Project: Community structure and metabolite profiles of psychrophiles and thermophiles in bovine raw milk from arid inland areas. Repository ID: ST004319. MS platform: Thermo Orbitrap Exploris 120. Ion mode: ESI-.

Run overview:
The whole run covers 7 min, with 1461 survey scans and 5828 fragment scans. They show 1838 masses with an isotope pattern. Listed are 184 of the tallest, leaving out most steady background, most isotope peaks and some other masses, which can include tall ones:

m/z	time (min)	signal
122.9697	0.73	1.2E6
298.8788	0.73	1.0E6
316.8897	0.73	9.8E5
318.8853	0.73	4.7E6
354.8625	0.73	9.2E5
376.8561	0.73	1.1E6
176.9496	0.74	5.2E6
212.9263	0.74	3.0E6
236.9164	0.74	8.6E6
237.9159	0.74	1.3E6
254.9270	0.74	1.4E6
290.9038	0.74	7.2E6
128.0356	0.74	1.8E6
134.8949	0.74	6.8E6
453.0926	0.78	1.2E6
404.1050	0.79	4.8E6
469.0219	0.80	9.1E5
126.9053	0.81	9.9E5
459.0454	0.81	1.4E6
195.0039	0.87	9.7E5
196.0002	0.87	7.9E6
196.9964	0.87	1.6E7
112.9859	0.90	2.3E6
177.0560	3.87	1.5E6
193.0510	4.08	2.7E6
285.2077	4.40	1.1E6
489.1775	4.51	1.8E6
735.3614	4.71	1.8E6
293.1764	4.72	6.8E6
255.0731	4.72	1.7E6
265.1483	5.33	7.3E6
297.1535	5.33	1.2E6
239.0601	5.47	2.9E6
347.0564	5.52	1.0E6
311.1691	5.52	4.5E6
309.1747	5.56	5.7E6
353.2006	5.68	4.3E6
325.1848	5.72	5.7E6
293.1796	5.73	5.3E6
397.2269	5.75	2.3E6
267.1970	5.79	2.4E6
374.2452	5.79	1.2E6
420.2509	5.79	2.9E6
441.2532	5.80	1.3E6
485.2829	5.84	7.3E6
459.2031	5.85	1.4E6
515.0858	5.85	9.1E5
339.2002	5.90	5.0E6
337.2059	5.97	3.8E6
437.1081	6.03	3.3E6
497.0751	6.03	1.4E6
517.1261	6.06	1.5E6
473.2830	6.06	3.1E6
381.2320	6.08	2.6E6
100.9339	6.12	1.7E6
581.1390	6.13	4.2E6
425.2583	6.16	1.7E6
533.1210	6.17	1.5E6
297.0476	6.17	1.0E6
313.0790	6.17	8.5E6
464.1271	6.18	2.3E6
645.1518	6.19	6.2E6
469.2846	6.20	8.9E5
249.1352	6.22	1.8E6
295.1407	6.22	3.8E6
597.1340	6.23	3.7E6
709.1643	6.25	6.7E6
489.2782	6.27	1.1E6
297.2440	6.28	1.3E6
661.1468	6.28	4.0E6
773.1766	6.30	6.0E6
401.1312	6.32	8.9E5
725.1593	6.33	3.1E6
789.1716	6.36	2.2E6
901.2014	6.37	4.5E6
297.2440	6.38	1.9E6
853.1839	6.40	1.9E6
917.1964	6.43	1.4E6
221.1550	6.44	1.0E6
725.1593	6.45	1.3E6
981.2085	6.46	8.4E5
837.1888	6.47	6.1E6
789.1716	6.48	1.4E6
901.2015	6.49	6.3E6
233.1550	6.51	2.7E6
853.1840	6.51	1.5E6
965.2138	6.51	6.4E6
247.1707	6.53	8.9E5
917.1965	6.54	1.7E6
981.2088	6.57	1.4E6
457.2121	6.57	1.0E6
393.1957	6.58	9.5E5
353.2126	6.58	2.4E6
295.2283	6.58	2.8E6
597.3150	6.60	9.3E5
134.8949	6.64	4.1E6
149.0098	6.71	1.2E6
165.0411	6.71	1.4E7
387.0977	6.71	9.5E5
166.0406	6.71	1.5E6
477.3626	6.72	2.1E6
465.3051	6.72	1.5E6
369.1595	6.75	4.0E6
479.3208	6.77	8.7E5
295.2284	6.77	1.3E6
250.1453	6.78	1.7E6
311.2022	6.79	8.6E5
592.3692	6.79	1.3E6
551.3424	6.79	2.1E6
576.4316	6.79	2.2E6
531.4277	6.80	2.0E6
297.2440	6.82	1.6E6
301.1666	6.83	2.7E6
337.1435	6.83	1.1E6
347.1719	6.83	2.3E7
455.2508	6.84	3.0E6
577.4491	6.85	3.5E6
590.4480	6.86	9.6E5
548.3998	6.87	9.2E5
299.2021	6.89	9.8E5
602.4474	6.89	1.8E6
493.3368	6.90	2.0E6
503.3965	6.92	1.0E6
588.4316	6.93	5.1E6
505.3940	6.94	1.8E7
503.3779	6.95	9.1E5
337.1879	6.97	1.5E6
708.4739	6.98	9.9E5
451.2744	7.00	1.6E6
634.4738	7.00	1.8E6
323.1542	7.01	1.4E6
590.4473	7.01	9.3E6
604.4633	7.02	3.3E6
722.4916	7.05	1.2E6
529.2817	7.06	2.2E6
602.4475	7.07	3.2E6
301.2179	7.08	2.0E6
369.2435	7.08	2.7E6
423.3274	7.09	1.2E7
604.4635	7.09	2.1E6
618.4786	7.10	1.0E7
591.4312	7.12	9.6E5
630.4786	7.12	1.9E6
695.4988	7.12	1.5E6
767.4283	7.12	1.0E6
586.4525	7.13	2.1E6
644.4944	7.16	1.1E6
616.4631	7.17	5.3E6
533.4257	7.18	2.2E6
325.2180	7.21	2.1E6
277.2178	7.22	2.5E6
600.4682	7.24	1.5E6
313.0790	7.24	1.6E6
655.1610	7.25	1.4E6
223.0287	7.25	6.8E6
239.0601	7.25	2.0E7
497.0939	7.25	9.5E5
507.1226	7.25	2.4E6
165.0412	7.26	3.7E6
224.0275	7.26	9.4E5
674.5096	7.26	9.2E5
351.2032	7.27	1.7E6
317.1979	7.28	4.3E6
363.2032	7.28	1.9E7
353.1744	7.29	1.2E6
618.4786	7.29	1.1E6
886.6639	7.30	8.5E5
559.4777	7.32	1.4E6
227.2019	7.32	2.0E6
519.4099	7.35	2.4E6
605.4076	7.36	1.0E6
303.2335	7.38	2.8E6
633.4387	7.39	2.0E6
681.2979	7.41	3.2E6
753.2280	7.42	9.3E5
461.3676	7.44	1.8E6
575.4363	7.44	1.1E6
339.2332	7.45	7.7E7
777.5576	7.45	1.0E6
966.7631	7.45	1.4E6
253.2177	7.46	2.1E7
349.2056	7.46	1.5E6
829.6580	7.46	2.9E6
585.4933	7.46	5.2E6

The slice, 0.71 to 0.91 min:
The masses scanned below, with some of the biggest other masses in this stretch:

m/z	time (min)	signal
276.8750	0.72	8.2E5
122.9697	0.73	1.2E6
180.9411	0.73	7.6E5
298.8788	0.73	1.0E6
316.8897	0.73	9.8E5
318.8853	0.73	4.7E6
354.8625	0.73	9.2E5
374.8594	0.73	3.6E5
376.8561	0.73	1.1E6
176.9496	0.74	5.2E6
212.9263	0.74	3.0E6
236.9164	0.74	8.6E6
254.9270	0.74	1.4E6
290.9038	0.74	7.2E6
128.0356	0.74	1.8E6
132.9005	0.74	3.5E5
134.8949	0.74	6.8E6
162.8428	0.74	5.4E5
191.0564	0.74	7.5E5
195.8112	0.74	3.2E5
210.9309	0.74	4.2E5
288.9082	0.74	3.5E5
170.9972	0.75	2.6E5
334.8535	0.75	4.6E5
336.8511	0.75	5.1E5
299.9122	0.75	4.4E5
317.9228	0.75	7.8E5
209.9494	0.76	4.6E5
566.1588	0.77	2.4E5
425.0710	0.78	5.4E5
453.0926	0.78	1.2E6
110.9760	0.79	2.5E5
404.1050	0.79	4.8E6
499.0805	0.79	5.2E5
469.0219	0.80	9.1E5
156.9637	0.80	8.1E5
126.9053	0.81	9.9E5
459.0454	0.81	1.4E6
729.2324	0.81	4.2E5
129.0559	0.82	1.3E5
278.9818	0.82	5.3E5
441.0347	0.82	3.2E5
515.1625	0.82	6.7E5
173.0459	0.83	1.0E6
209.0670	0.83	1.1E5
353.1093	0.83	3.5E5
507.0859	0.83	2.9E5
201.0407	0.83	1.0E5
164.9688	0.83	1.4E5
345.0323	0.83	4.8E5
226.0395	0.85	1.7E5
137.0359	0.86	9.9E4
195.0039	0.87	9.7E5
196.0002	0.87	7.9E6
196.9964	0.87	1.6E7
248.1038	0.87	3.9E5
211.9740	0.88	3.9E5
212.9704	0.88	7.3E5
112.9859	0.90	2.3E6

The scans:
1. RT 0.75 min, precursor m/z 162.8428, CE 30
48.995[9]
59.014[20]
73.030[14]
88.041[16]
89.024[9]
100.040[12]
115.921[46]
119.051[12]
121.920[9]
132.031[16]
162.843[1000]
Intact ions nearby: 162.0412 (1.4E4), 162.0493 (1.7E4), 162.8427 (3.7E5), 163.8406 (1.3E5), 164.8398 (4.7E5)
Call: No formula scored well. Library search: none.

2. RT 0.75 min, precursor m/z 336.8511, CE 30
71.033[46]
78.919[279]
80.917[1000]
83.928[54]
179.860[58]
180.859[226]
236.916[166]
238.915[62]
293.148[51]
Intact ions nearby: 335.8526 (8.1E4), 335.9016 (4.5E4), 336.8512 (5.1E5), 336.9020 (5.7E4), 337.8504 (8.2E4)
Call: Likely inorganic or metal-containing ion.

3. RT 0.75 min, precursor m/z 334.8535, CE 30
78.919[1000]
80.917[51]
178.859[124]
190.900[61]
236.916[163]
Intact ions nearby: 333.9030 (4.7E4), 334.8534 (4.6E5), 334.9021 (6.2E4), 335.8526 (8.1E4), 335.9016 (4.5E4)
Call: Likely inorganic or metal-containing ion.

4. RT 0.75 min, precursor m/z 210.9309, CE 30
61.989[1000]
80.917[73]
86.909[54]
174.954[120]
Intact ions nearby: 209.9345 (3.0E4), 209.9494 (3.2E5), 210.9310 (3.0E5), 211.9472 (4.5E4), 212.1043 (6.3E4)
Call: Likely inorganic or metal-containing ion. A better scan would help confirm this.

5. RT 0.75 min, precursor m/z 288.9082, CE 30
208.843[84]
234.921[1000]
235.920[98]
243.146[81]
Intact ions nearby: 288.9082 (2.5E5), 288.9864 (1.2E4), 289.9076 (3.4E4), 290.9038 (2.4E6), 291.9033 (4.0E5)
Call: Ion formula probably C6H4Cl2O7P-.

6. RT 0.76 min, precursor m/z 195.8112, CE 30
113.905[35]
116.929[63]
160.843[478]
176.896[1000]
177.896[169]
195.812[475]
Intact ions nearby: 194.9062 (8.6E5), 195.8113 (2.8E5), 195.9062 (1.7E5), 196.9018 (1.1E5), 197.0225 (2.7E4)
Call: Likely inorganic or metal-containing ion.

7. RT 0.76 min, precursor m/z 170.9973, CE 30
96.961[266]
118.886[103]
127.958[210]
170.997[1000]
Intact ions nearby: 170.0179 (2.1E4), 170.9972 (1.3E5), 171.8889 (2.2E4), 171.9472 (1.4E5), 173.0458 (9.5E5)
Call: The ion is C3H7O6S-.

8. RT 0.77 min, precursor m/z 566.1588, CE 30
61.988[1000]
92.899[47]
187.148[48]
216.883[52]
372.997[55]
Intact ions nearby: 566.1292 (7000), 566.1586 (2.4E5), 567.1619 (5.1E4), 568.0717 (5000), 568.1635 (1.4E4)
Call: Ranked ion formulas (unconfirmed): C31H24N3O8-, score 0.09. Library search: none.

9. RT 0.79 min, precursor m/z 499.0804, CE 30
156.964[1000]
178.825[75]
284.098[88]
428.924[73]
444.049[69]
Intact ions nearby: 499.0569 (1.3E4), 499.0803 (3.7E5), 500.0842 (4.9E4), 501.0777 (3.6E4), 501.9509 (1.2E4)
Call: Likely inorganic or metal-containing ion.

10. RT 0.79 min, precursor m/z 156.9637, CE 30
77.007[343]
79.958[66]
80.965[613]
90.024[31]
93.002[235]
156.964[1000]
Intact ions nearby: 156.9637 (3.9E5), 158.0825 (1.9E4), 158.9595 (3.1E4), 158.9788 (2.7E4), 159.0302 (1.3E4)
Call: [M-H]- of C2H6O4S2; best candidate, uncertain: 1-hydroxy-2-sulfosulfanylethane, O=S(=O)(O)SCCO. Class: Organic sulfuric acids and derivatives.
Possible structures for C2H6O4S2 [M-H]- (probability): 1-hydroxy-2-sulfosulfanylethane, O=S(=O)(O)SCCO, p=67% | sulfosulfanyloxyethane, CCOSS(=O)(=O)O, p=6% | other, p=27%
Peaks: 77.007 C2H5OS- (loss of SO3) | 80.965 HO3S- (loss of C2H4OS) | 93.002 C2H5O2S- (loss of O2S) | 156.964 C2H5O4S2- (precursor)

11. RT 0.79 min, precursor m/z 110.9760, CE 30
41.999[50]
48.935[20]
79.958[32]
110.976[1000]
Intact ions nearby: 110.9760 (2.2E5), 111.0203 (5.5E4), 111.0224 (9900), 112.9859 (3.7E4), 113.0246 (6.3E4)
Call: The ion is CH3O4S-.

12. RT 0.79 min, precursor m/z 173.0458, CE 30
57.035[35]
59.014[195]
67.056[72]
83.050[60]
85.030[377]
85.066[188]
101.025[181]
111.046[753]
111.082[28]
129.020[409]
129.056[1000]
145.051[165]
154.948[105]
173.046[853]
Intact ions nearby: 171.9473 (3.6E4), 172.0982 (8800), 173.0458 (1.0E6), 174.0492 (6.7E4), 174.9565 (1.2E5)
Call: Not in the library, but it fragments like 3-Hydroxyglutaric acid (O=C(O)CC(O)CC(=O)O) offset by +26.0157 = +C2H2. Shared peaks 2, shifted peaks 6. That gives C7H10O5 ([M-H]-). The link is tentative.
Peaks: 57.035 C3H5O- | 59.014 C2H3O2- | 67.056 C5H7- | 83.050 C5H7O- (loss of C2H2O4) | 85.030 C4H5O2- (loss of C3H4O3) | 85.066 C5H9O- (loss of C2O4) | 101.025 C4H5O3- (loss of C3H4O2) | 111.046 C6H7O2- (loss of CH2O3) | 129.020 C5H5O4- (loss of C2H4O) | 129.056 C6H9O3- (loss of CO2) | 173.046 C7H9O5- (precursor)

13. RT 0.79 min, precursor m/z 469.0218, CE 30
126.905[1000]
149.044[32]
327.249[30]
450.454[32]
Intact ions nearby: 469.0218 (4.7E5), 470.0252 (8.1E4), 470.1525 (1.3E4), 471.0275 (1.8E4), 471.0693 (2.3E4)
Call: Likely inorganic or metal-containing ion.

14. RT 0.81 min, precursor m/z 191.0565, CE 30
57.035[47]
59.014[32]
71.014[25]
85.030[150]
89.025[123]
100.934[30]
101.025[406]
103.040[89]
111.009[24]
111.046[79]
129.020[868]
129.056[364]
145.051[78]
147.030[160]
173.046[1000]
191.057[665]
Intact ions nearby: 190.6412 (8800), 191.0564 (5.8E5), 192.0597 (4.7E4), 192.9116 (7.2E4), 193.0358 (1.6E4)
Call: The ion is C7H11O6-.
Peaks: 57.035 C3H5O- | 85.030 C4H5O2- | 89.025 C3H5O3- | 101.025 C4H5O3- (loss of C3H6O3) | 103.040 C4H7O3- (loss of C3H4O3) | 111.046 C6H7O2- (loss of CH4O4) | 129.020 C5H5O4- (loss of C2H6O2) | 129.056 C6H9O3- (loss of CH2O3) | 145.051 C6H9O4- (loss of CH2O2) | 147.030 C5H7O5- (loss of C2H4O) | 173.046 C7H9O5- (loss of H2O) | 191.057 C7H11O6- (precursor)

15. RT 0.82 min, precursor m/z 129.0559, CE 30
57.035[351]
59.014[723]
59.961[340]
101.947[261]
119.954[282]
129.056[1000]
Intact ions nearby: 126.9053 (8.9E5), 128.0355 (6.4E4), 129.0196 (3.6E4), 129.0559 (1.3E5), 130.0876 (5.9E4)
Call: The ion is C6H9O3-.
Peaks: 57.035 C3H5O- (loss of C3H4O2) | 59.014 C2H3O2- (loss of C4H6O) | 129.056 C6H9O3- (precursor)

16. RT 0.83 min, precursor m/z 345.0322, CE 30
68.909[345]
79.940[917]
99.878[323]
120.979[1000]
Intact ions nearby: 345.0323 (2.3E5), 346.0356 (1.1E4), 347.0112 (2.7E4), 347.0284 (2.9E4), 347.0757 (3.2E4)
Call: Likely inorganic or metal-containing ion.

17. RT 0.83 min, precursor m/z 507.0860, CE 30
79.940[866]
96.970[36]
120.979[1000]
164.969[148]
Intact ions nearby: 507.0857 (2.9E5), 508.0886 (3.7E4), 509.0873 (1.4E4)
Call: Likely inorganic or metal-containing ion.

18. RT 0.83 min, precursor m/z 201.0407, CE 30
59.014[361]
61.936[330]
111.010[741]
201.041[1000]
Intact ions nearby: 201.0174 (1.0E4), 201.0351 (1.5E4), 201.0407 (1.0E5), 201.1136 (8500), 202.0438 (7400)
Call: The ion is C8H9O6-.
Possible structures for C8H10O6 [M-H]- (probability): [5-(2-hydroxyethyl)-2-oxo-1,3-dioxol-4-yl]methyl acetate, CC(=O)OCc1oc(=O)oc1CCO, p=7% | 2-acetyloxycyclobutane-1,1-dicarboxylic acid, CC(=O)OC1CCC1(C(=O)O)C(=O)O, p=6% | CC12OC3=C(O)C(O1)C(CO)OC3O2, p=5% | other, p=82%
Peaks: 59.014 C2H3O2- | 111.010 C5H3O3- (loss of C3H6O3) | 201.041 C8H9O6- (precursor)

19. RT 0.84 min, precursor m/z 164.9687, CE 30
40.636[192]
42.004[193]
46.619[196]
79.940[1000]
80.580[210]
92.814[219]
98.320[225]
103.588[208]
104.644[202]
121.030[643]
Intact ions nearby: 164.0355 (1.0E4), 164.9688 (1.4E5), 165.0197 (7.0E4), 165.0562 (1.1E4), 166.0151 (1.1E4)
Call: Ion formula probably C4H5O3S2-. Much of the strong signal is not assigned to this ion.

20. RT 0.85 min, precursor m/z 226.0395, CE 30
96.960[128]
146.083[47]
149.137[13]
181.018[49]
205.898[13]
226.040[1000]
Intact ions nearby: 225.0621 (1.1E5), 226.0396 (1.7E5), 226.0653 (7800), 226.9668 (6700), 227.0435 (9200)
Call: Ion C6H12NO6S-, likely [M-H]- of C6H13NO6S; structure open.
Possible structures for C6H13NO6S [M-H]- (probability): CC(C)(COS(=O)(=O)O)C(O)C(N)=O (in silico), p=15% | other, p=85%
Peaks: 96.960 HO4S- | 146.083 C6H12NO3- (loss of SO3) | 181.018 C5H9O5S- (loss of CH3NO) | 226.040 C6H12NO6S- (precursor)

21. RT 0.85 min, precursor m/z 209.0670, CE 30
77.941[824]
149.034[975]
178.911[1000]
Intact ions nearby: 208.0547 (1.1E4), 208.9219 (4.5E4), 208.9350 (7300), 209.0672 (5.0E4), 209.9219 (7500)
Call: Ion formula probably C7H13O7-. Much of the strong signal is not assigned to this ion. The spectrum may be mixed.

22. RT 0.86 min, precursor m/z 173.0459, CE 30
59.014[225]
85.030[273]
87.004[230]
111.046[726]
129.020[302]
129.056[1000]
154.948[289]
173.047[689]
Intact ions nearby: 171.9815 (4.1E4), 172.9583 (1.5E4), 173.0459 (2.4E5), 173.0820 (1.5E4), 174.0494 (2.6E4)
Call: The ion is C7H9O5-.
Peaks: 59.014 C2H3O2- | 85.030 C4H5O2- (loss of C3H4O3) | 111.046 C6H7O2- (loss of CH2O3) | 129.020 C5H5O4- (loss of C2H4O) | 129.056 C6H9O3- (loss of CO2) | 173.047 C7H9O5- (precursor)

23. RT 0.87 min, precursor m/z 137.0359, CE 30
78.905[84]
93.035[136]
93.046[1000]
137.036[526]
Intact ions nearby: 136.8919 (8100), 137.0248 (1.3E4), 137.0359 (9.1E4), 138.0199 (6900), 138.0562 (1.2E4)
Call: Ion C6H5N2O2-, likely [M-H]- of C6H6N2O2; structure open.
Possible structures for C6H6N2O2 [M-H]- (probability): Urocanic acid, O=C(O)C=Cc1cnc[nH]1, p=17% | 1H-1,3-diazepine-7-carboxylic acid, O=C(O)C1=CC=CN=CN1, p=4% | 2-aminonicotinic acid, Nc1ncccc1C(=O)O, p=3% | other, p=76%
Peaks: 93.046 C5H5N2- (loss of CO2) | 137.036 C6H5N2O2- (precursor)

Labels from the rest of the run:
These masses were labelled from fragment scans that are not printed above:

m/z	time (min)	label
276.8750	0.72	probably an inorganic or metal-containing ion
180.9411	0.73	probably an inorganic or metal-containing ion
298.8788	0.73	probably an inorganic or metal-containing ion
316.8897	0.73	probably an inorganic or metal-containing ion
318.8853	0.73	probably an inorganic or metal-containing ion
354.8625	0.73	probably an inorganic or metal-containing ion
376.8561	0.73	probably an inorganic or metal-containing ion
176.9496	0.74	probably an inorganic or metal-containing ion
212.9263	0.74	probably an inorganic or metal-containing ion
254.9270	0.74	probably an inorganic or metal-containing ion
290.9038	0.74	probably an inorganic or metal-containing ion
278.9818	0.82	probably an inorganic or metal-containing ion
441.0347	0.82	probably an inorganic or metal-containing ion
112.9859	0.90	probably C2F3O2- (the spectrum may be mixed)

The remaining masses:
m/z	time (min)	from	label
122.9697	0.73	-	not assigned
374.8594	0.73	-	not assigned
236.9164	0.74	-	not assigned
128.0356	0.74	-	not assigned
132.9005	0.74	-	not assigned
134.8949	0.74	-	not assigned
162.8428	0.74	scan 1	not assigned
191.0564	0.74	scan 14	C7H11O6-
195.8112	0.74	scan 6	probably an inorganic or metal-containing ion
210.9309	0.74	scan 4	probably an inorganic or metal-containing ion
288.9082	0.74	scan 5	tentatively C6H4Cl2O7P-
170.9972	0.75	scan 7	probably C3H7O6S-
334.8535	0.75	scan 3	probably an inorganic or metal-containing ion
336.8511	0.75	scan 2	probably an inorganic or metal-containing ion
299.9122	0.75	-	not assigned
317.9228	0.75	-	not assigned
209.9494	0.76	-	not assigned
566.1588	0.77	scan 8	not assigned
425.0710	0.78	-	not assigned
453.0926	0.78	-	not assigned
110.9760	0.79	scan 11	probably CH3O4S-
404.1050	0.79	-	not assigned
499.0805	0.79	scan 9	probably an inorganic or metal-containing ion
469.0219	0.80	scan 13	probably an inorganic or metal-containing ion
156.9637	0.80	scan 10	tentatively 1-hydroxy-2-sulfosulfanylethane, C2H6O4S2 [M-H]-
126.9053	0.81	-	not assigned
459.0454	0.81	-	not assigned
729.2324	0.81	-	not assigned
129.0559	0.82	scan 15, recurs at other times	C6H9O3- (perhaps background, or a peak's tail)
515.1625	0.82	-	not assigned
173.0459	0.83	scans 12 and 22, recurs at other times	probably C7H10O5 [M-H]- (perhaps background, or a peak's tail)
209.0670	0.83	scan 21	tentatively C7H13O7- (the spectrum may be mixed)
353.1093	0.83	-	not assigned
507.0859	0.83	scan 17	probably an inorganic or metal-containing ion
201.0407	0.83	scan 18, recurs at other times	C8H9O6- (perhaps background, or a peak's tail)
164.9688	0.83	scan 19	tentatively C4H5O3S2- (the spectrum may be mixed)
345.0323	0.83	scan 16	probably an inorganic or metal-containing ion
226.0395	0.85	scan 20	probably C6H13NO6S [M-H]-
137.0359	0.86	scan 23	probably C6H6N2O2 [M-H]-
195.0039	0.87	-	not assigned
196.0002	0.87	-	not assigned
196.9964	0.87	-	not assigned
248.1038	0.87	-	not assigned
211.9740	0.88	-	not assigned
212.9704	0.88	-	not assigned